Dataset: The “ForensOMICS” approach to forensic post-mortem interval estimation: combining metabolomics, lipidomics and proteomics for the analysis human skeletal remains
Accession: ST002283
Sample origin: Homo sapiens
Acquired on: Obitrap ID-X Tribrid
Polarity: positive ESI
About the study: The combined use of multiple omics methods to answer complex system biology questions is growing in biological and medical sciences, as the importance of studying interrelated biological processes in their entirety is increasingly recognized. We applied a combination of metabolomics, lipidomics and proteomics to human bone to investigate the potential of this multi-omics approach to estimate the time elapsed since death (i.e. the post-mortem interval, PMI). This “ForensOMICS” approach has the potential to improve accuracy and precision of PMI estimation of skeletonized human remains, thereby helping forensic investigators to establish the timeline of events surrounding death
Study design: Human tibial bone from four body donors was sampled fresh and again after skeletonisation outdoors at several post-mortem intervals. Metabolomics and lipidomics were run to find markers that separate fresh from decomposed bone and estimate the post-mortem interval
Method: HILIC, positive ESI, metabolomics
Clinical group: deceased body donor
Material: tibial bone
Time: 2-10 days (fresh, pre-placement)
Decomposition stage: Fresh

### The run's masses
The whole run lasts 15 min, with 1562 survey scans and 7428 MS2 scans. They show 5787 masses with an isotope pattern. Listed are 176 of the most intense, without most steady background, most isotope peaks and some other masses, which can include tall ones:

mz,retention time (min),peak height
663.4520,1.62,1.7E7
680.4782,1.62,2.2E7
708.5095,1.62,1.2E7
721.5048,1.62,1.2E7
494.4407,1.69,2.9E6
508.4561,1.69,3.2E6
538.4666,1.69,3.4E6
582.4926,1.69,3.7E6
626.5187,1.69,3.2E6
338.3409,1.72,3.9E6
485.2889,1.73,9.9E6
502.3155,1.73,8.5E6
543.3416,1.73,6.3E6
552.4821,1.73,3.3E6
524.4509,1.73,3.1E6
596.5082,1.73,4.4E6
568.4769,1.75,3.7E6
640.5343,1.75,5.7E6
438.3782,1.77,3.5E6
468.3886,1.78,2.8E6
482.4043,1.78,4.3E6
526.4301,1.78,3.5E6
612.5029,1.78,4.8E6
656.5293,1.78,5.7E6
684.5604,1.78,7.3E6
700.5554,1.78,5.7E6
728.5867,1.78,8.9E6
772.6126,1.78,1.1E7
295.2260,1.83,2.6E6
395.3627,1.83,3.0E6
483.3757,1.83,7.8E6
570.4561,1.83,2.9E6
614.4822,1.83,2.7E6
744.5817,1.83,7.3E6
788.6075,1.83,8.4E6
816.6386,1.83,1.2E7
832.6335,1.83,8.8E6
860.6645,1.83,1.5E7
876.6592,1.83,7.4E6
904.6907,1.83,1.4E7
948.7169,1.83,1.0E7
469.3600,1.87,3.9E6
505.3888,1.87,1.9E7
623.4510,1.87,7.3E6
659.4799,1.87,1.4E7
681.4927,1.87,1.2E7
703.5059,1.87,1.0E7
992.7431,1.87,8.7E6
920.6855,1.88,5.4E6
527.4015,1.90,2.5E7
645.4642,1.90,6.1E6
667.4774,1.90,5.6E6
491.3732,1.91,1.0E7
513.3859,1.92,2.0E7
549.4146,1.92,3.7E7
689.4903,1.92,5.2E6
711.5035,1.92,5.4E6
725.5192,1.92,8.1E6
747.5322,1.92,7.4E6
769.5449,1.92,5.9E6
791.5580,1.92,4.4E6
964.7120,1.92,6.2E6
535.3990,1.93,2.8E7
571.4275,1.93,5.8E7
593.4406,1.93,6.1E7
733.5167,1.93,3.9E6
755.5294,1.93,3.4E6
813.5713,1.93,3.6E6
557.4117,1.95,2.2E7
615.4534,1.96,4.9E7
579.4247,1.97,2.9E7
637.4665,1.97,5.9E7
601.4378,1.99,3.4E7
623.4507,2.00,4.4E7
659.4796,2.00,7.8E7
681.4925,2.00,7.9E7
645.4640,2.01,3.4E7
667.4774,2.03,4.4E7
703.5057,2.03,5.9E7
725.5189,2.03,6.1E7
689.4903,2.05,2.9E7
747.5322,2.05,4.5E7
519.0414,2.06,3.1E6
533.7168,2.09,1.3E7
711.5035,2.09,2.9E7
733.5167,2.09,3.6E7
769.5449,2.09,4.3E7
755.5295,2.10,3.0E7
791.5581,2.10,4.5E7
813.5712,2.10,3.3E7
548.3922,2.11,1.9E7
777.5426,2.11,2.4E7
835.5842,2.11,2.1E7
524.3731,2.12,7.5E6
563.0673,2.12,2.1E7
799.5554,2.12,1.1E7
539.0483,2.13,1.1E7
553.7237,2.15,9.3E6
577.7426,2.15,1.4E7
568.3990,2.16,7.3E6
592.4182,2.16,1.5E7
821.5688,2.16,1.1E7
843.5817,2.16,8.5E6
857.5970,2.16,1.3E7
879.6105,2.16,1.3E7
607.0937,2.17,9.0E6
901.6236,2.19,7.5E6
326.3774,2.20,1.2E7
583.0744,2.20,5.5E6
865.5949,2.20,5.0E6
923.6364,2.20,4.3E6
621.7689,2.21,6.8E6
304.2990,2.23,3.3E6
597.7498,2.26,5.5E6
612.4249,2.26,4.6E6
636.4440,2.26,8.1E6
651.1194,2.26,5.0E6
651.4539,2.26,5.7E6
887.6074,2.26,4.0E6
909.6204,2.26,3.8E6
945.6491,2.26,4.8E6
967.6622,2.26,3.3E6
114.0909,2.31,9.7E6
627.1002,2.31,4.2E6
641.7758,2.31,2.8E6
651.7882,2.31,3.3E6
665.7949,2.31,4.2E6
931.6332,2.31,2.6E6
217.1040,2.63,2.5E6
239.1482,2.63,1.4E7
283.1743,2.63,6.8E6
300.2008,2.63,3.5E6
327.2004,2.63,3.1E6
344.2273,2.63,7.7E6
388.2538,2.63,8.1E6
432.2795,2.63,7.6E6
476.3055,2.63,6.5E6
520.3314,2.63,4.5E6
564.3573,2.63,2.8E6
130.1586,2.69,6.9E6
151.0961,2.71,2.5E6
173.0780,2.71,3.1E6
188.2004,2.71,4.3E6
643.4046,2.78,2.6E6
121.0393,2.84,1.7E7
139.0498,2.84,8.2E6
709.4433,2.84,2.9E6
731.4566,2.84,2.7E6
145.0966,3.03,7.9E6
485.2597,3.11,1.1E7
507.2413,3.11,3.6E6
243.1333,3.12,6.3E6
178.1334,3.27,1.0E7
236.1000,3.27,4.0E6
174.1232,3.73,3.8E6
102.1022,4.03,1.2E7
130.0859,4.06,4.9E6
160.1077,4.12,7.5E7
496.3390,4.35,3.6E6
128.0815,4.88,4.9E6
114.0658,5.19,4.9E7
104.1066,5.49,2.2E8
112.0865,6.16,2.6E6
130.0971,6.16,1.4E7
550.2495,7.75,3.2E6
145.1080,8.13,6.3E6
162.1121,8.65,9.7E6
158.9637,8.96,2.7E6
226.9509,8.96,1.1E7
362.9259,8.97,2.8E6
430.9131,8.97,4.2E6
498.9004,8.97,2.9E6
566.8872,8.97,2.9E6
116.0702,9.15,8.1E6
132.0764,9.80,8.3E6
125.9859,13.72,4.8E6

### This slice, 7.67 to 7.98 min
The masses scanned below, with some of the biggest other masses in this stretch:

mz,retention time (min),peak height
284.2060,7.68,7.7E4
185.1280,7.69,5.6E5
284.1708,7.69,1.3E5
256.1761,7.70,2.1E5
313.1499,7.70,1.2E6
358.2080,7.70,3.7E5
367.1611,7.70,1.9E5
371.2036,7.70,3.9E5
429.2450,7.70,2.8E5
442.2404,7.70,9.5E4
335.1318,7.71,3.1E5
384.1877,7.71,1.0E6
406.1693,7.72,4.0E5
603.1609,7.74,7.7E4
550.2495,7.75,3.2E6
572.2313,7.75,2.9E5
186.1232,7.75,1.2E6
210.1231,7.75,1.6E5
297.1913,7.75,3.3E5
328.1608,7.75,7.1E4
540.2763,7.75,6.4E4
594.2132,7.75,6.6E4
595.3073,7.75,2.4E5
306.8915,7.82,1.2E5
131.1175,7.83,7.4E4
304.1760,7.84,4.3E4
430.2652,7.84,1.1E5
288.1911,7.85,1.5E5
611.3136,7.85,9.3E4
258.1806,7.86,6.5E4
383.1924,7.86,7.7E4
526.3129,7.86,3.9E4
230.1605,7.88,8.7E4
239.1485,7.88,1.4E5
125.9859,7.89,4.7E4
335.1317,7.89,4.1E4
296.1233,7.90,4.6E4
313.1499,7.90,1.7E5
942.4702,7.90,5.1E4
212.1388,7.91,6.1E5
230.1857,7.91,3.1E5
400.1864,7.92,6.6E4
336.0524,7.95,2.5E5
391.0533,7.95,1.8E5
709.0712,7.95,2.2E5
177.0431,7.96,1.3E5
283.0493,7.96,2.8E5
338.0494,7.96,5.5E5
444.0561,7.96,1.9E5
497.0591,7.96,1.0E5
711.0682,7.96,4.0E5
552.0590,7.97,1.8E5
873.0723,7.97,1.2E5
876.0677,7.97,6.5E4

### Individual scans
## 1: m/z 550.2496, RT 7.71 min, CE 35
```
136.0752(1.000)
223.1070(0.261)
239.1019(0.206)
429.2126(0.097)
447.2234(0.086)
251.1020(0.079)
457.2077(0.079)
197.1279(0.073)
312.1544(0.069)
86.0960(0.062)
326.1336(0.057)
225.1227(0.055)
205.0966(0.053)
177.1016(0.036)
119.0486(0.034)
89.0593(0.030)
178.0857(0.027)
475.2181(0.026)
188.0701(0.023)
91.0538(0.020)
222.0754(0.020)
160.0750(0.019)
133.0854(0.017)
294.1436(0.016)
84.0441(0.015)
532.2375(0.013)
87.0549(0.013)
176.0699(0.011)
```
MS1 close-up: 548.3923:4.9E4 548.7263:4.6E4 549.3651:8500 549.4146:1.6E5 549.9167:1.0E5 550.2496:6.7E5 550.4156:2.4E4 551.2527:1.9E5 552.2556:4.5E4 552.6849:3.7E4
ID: Ion C25H36N5O9+, likely [M+H]+ of C25H35N5O9; structure open. Estimated probability 0.99. Likely class: Polypeptides.
Possible structures for C25H35N5O9 [M+H]+ (probability):
- 12% CC(C)CC(NC(=O)C1CCC(=O)N1)C(=O)NC(CO)C(=O)NC(Cc1ccc(O)cc1)C(=O)NCC(=O)O (in silico)
- 4% CCC(C)C(NC(=O)C1CCC(=O)N1)C(=O)NC(CO)C(=O)NC(Cc1ccc(O)cc1)C(=O)NCC(=O)O (in silico)
- 84% none of these
Annotated peaks:
- 86.0960 C5H12N+
- 136.0752 C8H10NO+
- 197.1279 C10H17N2O2+
- 205.0966 C11H13N2O2+
- 223.1070 C11H15N2O3+
- 225.1227 C11H17N2O3+
- 239.1019 C11H15N2O4+
- 251.1020 C12H15N2O4+
- 312.1544 C14H22N3O5+
- 326.1336 C14H20N3O6+

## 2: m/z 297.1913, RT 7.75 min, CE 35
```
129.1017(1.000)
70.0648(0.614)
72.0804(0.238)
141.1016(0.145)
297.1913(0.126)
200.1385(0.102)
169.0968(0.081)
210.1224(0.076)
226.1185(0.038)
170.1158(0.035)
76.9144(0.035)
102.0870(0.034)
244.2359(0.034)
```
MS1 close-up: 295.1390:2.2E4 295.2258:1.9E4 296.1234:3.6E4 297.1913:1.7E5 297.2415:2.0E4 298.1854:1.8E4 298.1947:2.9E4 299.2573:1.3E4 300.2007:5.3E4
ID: Ion C14H25N4O3+, likely [M+H]+ of C14H24N4O3; structure open. Estimated probability 0.99. Likely class: Carboxylic acids and derivatives.
Annotated peaks:
- 70.0648 C4H8N+
- 72.0804 C4H10N+
- 129.1017 C6H13N2O+
- 141.1016 C7H13N2O+
- 169.0968 C8H13N2O2+
- 200.1385 C9H18N3O2+
- 210.1224 C10H16N3O2+
- 297.1913 precursor

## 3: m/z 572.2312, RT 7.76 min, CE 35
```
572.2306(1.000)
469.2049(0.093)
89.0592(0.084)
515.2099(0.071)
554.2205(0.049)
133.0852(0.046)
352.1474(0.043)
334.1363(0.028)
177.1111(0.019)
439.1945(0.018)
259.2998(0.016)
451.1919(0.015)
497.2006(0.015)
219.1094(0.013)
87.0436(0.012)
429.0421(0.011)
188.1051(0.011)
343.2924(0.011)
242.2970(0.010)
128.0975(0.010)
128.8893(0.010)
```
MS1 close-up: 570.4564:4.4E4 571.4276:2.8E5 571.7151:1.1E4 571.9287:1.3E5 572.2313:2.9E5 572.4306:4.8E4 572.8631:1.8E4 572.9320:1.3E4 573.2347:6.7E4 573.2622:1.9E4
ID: Elutes with scan 1, and together they fit one molecule, C25H35N5O9, as [M+H]+ there and [M+Na]+ here. The ion is then C25H35N5NaO9+.
Annotated peaks:
- 87.0436 C4H7O2+
- 89.0592 C4H9O2+
- 133.0852 C6H13O3+
- 188.1051 C10H12N4+•
- 219.1094 C10H16N2NaO2+
- 334.1363 C14H21N3NaO5+
- 497.2006 C25H29N4O7+
- 554.2205 C25H33N5NaO8+
- 572.2306 precursor

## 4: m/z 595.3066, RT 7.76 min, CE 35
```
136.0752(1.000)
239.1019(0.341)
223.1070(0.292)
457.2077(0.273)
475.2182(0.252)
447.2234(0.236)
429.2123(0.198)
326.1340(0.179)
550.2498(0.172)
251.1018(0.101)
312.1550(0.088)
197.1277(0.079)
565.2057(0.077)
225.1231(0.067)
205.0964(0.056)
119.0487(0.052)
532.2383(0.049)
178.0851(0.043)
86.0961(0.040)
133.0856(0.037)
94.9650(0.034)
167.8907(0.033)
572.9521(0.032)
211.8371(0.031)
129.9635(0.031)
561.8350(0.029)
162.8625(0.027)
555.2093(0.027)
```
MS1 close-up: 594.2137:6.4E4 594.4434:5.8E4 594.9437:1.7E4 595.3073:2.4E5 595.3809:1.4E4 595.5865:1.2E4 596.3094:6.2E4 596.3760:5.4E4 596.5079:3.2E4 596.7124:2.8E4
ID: Ion C27H43N6O9+, likely [M+NH4]+ of C27H39N5O9; structure open. Estimated probability 0.97. Likely class: Polypeptides.
Annotated peaks:
- 119.0487 C8H7O+
- 136.0752 C8H10NO+
- 178.0851 C10H12NO2+
- 197.1277 C10H17N2O2+
- 205.0964 C11H13N2O2+
- 223.1070 C11H15N2O3+
- 225.1231 C11H17N2O3+
- 251.1018 C12H15N2O4+
- 326.1340 C14H20N3O6+
- 429.2123 C22H29N4O5+
- 532.2383 C25H34N5O8+
- 550.2498 C25H36N5O9+

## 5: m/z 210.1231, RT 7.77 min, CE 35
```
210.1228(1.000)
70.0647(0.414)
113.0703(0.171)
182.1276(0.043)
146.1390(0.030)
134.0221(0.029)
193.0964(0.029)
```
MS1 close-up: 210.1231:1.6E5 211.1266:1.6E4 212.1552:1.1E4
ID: Ion C10H16N3O2+, likely [M+H]+ of C10H15N3O2; structure open. Estimated probability 0.88.
Annotated peaks:
- 70.0647 C4H8N+
- 113.0703 C5H9N2O+
- 182.1276 C9H16N3O+
- 193.0964 C10H13N2O2+
- 210.1228 precursor

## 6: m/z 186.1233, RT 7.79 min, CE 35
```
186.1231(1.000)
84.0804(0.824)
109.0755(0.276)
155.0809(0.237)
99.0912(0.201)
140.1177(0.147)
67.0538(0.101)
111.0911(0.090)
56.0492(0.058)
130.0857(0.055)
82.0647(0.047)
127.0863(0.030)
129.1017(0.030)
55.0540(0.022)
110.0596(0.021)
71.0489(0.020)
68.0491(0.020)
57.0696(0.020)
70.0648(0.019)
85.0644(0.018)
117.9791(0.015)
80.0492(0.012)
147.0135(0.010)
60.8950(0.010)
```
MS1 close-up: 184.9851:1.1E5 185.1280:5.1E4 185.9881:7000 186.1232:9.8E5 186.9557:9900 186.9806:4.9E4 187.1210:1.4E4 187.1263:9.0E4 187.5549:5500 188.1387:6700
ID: Ion formula C8H16N3O2+; adduct and structure open. Estimated probability 0.99. Likely class: Carboxylic acids and derivatives.
Annotated peaks:
- 56.0492 C3H6N+
- 67.0538 C5H7+
- 82.0647 C5H8N+
- 84.0804 C5H10N+
- 99.0912 C5H11N2+
- 109.0755 C6H9N2+
- 111.0911 C6H11N2+
- 130.0857 C6H12NO2+
- 140.1177 C7H14N3+
- 155.0809 C7H11N2O2+
- 186.1231 precursor

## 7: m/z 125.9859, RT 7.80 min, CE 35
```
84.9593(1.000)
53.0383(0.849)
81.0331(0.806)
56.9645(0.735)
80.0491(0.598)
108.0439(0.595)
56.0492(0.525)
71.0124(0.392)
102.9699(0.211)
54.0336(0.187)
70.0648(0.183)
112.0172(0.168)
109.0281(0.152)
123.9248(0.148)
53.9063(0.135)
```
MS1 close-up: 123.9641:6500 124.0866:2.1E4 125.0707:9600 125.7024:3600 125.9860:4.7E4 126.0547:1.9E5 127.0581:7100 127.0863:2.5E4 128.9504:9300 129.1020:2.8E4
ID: Unknown. The spectrum may be mixed.

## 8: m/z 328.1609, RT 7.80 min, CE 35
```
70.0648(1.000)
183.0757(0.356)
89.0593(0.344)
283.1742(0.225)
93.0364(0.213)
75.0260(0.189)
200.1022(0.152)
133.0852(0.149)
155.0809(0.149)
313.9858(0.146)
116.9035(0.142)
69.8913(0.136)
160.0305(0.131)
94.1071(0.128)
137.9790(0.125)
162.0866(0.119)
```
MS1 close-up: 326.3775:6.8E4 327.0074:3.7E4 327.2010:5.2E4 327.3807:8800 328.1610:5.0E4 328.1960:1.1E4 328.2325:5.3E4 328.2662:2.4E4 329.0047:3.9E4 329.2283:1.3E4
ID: Tentative composition C13H22N5O5+. Estimated probability 0.69. The spectrum may be mixed.
Annotated peaks:
- 70.0648 C4H8N+
- 89.0593 C4H9O2+
- 133.0852 C6H13O3+
- 155.0809 C7H11N2O2+
- 162.0866 C5H12N3O3+
- 183.0757 C8H11N2O3+
- 200.1022 C8H14N3O3+

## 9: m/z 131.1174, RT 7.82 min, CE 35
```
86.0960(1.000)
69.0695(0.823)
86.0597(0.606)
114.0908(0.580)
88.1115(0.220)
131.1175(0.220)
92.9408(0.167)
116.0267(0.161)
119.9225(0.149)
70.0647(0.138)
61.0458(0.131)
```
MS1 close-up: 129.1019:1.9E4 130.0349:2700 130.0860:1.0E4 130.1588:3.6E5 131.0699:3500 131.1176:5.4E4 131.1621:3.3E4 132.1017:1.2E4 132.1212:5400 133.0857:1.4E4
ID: Ion C6H15N2O+, likely [M+H]+ of C6H14N2O; structure open. Estimated probability 0.87. Likely class: Carboxylic acids and derivatives.
Possible structures for C6H14N2O [M+H]+ (probability):
- 34% N-(5-aminopentyl)formamide, NCCCCCNC=O
- 66% none of these
Annotated peaks:
- 69.0695 C5H9+
- 70.0647 C4H8N+
- 86.0597 C4H8NO+
- 86.0960 C5H12N+
- 88.1115 C5H14N+
- 114.0908 C6H12NO+
- 131.1175 precursor

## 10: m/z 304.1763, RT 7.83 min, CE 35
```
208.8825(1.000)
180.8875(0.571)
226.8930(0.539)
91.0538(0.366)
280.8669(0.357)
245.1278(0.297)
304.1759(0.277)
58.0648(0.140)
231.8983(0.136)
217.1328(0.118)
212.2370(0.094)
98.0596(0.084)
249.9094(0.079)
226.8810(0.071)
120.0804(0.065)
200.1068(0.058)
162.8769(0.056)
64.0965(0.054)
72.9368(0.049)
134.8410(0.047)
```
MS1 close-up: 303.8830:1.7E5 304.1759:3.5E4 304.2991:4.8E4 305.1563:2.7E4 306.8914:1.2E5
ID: Unassigned. The spectrum may be mixed.

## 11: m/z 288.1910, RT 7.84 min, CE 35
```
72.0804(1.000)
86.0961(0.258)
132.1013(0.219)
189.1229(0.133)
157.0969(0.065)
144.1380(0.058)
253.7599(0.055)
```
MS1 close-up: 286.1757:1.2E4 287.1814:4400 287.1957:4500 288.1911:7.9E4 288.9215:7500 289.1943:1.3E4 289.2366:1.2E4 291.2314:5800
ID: Ion C13H26N3O4+, likely [M+H]+ of C13H25N3O4; structure open. Estimated probability 0.97. Likely class: Polypeptides.
Possible structures for C13H25N3O4 [M+H]+ (probability):
- 36% Val-Gly-Ile, CCC(C)C(NC(=O)CNC(=O)C(N)C(C)C)C(=O)O
- 9% Val-Gly-Leu, CC(C)CC(NC(=O)CNC(=O)C(N)C(C)C)C(=O)O
- 55% none of these
Annotated peaks:
- 72.0804 C4H10N+
- 86.0961 C5H12N+
- 132.1013 C6H14NO2+
- 144.1380 C8H18NO+
- 157.0969 C7H13N2O2+
- 189.1229 C8H17N2O3+

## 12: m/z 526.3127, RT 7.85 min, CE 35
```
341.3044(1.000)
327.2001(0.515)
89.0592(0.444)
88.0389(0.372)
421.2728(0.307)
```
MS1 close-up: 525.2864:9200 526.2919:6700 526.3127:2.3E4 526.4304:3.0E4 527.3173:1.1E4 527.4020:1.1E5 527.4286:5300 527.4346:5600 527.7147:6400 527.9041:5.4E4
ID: Probably LPS 18:0, C24H48NO9P, as [M+H]+. Estimated probability 0.81. The spectrum may be mixed.
Annotated peaks:
- 88.0389 C3H6NO2+
- 89.0592 C4H9O2+
- 341.3044 C21H41O3+

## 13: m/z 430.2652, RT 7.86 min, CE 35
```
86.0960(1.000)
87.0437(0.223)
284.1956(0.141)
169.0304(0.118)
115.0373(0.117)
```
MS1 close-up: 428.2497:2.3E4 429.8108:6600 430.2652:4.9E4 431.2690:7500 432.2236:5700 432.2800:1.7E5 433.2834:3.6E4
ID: Tentative composition C19H36N5O6+. A better scan would help confirm this. Estimated probability 0.70.
Annotated peaks:
- 86.0960 C5H12N+
- 87.0437 C4H7O2+
- 284.1956 C14H26N3O3+

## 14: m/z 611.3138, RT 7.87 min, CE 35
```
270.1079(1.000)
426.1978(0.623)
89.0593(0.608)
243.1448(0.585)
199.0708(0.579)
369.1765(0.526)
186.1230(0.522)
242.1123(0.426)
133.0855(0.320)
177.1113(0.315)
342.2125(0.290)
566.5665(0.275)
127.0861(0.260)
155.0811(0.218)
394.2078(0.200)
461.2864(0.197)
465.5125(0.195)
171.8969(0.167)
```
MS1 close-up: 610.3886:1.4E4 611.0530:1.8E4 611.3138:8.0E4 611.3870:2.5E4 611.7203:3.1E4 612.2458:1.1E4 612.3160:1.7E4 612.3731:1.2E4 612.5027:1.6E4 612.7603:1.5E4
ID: No confident match or formula.

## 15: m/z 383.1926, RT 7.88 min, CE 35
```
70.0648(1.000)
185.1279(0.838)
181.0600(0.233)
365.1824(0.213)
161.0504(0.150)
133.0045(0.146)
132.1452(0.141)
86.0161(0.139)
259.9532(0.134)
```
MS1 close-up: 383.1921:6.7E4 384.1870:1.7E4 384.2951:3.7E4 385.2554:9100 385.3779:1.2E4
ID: Losses from the precursor: H2O to 365.1824.

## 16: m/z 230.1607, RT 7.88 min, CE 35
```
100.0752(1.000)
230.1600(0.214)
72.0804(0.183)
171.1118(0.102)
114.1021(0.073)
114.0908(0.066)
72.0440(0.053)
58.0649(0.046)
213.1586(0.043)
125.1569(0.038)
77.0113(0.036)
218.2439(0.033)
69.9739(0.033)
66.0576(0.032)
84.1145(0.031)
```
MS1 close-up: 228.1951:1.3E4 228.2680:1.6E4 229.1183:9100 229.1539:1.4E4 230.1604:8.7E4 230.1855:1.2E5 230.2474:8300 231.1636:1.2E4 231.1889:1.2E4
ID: Ion C9H20N5O2+, likely [M+H]+ of C9H19N5O2; structure open. Estimated probability 0.75. The spectrum may be mixed.
Possible structures for C9H19N5O2 [M+H]+ (probability):
- 9% CC(=O)NCC(=O)NCCCCNC(=N)N (in silico)
- 4% CC(NC=O)C(=O)NCCCCNC(=N)N (in silico)
- 3% CCNC(=O)C(=O)NCCCCNC(=N)N (in silico)
- 84% none of these
Annotated peaks:
- 58.0649 C3H8N+
- 72.0440 C3H6NO+
- 72.0804 C4H10N+
- 100.0752 C5H10NO+
- 114.0908 C6H12NO+
- 114.1021 C5H12N3+
- 171.1118 C8H15N2O2+
- 230.1600 precursor

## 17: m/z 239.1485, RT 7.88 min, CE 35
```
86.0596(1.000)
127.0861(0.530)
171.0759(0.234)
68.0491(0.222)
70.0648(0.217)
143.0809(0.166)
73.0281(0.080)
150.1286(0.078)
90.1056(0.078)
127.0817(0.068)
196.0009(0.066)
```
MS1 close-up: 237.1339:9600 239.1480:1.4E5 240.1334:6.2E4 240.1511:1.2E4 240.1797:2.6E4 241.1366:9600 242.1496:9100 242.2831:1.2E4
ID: Not annotated.

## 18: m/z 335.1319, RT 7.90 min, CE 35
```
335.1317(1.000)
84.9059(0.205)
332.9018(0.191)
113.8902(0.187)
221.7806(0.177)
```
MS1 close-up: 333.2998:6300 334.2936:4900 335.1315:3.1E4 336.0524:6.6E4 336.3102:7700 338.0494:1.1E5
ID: Tentative composition C13H20N4NaO5+. A better scan would help confirm this.

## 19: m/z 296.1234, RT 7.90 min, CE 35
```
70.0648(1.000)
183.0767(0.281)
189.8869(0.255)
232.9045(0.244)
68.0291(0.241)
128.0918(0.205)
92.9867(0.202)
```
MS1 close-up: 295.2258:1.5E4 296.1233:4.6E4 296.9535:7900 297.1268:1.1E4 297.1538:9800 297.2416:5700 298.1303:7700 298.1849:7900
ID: Ion formula C13H18N3O5+; adduct and structure open. A better scan would help confirm this.

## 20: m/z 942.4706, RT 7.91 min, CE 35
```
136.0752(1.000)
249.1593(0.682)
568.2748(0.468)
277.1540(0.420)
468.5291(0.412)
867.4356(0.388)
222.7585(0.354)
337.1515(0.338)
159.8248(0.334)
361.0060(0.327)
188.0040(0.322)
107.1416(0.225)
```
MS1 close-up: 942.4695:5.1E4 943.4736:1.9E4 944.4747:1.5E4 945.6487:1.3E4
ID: Losses from the precursor: C2H5NO2 to 867.4356.

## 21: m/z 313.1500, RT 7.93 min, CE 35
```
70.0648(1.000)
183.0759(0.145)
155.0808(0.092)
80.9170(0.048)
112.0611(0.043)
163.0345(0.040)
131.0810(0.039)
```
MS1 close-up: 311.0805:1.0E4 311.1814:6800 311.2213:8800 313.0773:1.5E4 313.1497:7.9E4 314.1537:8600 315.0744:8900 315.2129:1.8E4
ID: Ion C13H21N4O5+, likely [M+H]+ of C13H20N4O5; structure open. Estimated probability 0.86.
Annotated peaks:
- 70.0648 C4H8N+
- 155.0808 C7H11N2O2+
- 183.0759 C8H11N2O3+

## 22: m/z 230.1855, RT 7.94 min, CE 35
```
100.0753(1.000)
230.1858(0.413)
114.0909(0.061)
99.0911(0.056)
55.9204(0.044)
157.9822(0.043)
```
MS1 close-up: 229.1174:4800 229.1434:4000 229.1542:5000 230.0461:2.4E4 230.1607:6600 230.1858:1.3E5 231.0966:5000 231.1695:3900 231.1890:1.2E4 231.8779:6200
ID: Tentative composition C11H24N3O2+. Estimated probability 0.83.
Annotated peaks:
- 99.0911 C5H11N2+
- 100.0753 C5H10NO+
- 114.0909 C6H12NO+
- 230.1858 precursor

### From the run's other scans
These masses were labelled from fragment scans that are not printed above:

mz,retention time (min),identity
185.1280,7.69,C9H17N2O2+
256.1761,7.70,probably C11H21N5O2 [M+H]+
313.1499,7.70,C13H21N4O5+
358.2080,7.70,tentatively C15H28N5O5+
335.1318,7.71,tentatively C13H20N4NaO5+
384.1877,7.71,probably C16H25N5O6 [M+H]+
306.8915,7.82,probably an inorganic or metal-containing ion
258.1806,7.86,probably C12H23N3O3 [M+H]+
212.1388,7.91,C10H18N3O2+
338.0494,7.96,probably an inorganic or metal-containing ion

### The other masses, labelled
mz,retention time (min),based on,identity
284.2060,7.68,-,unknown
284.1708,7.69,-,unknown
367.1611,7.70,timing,probably [M+H-NH3]+ of the molecule that gives 384.1877 (C16H25N5O6)
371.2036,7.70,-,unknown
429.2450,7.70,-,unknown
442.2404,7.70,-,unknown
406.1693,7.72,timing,probably [M+Na]+ of the molecule that gives 384.1877 (C16H25N5O6)
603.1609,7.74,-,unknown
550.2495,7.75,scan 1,probably C25H35N5O9 [M+H]+
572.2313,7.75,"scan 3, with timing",probably [M+Na]+ of the molecule that gives 550.2495 (C25H35N5O9)
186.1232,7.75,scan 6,C8H16N3O2+
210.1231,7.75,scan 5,probably C10H15N3O2 [M+H]+
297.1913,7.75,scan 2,probably C14H24N4O3 [M+H]+
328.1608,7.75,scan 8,tentatively C13H22N5O5+ (the spectrum may be mixed)
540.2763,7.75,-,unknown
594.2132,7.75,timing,probably [M+2Na-H]+ of the molecule that gives 550.2495 (C25H35N5O9)
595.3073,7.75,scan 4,probably C27H39N5O9 [M+NH4]+
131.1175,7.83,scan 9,probably C6H14N2O [M+H]+
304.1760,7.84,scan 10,unknown
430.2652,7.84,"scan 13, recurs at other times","tentatively C19H36N5O6+ (perhaps background, or a peak's tail)"
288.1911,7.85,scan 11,probably C13H25N3O4 [M+H]+
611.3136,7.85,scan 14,unknown
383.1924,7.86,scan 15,unknown
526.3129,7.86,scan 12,"likely LPS 18:0, C24H48NO9P [M+H]+ (the spectrum may be mixed)"
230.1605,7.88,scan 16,probably C9H19N5O2 [M+H]+ (the spectrum may be mixed)
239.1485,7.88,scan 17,unknown
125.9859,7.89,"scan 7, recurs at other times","unknown (perhaps background, or a peak's tail)"
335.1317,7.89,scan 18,tentatively C13H20N4NaO5+
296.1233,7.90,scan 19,probably C13H18N3O5+
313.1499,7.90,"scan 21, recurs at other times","probably C13H20N4O5 [M+H]+ (perhaps background, or a peak's tail)"
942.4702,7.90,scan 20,unknown
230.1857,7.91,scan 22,tentatively C11H24N3O2+
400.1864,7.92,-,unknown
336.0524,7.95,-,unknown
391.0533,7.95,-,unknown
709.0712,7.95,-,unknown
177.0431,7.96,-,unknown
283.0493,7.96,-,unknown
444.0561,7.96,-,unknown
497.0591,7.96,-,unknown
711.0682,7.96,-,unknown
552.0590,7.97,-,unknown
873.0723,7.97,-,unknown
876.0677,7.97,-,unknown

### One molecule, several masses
- At 7.71 min, 3 masses probably come from one molecule, C16H25N5O6: 384.1877 [M+H]+, 406.1693 [M+Na]+ and 367.1611 [M+H-NH3]+.
- At 7.75 min, 3 masses probably come from one molecule, C25H35N5O9: 550.2495 [M+H]+, 572.2313 [M+Na]+ and 594.2132 [M+2Na-H]+.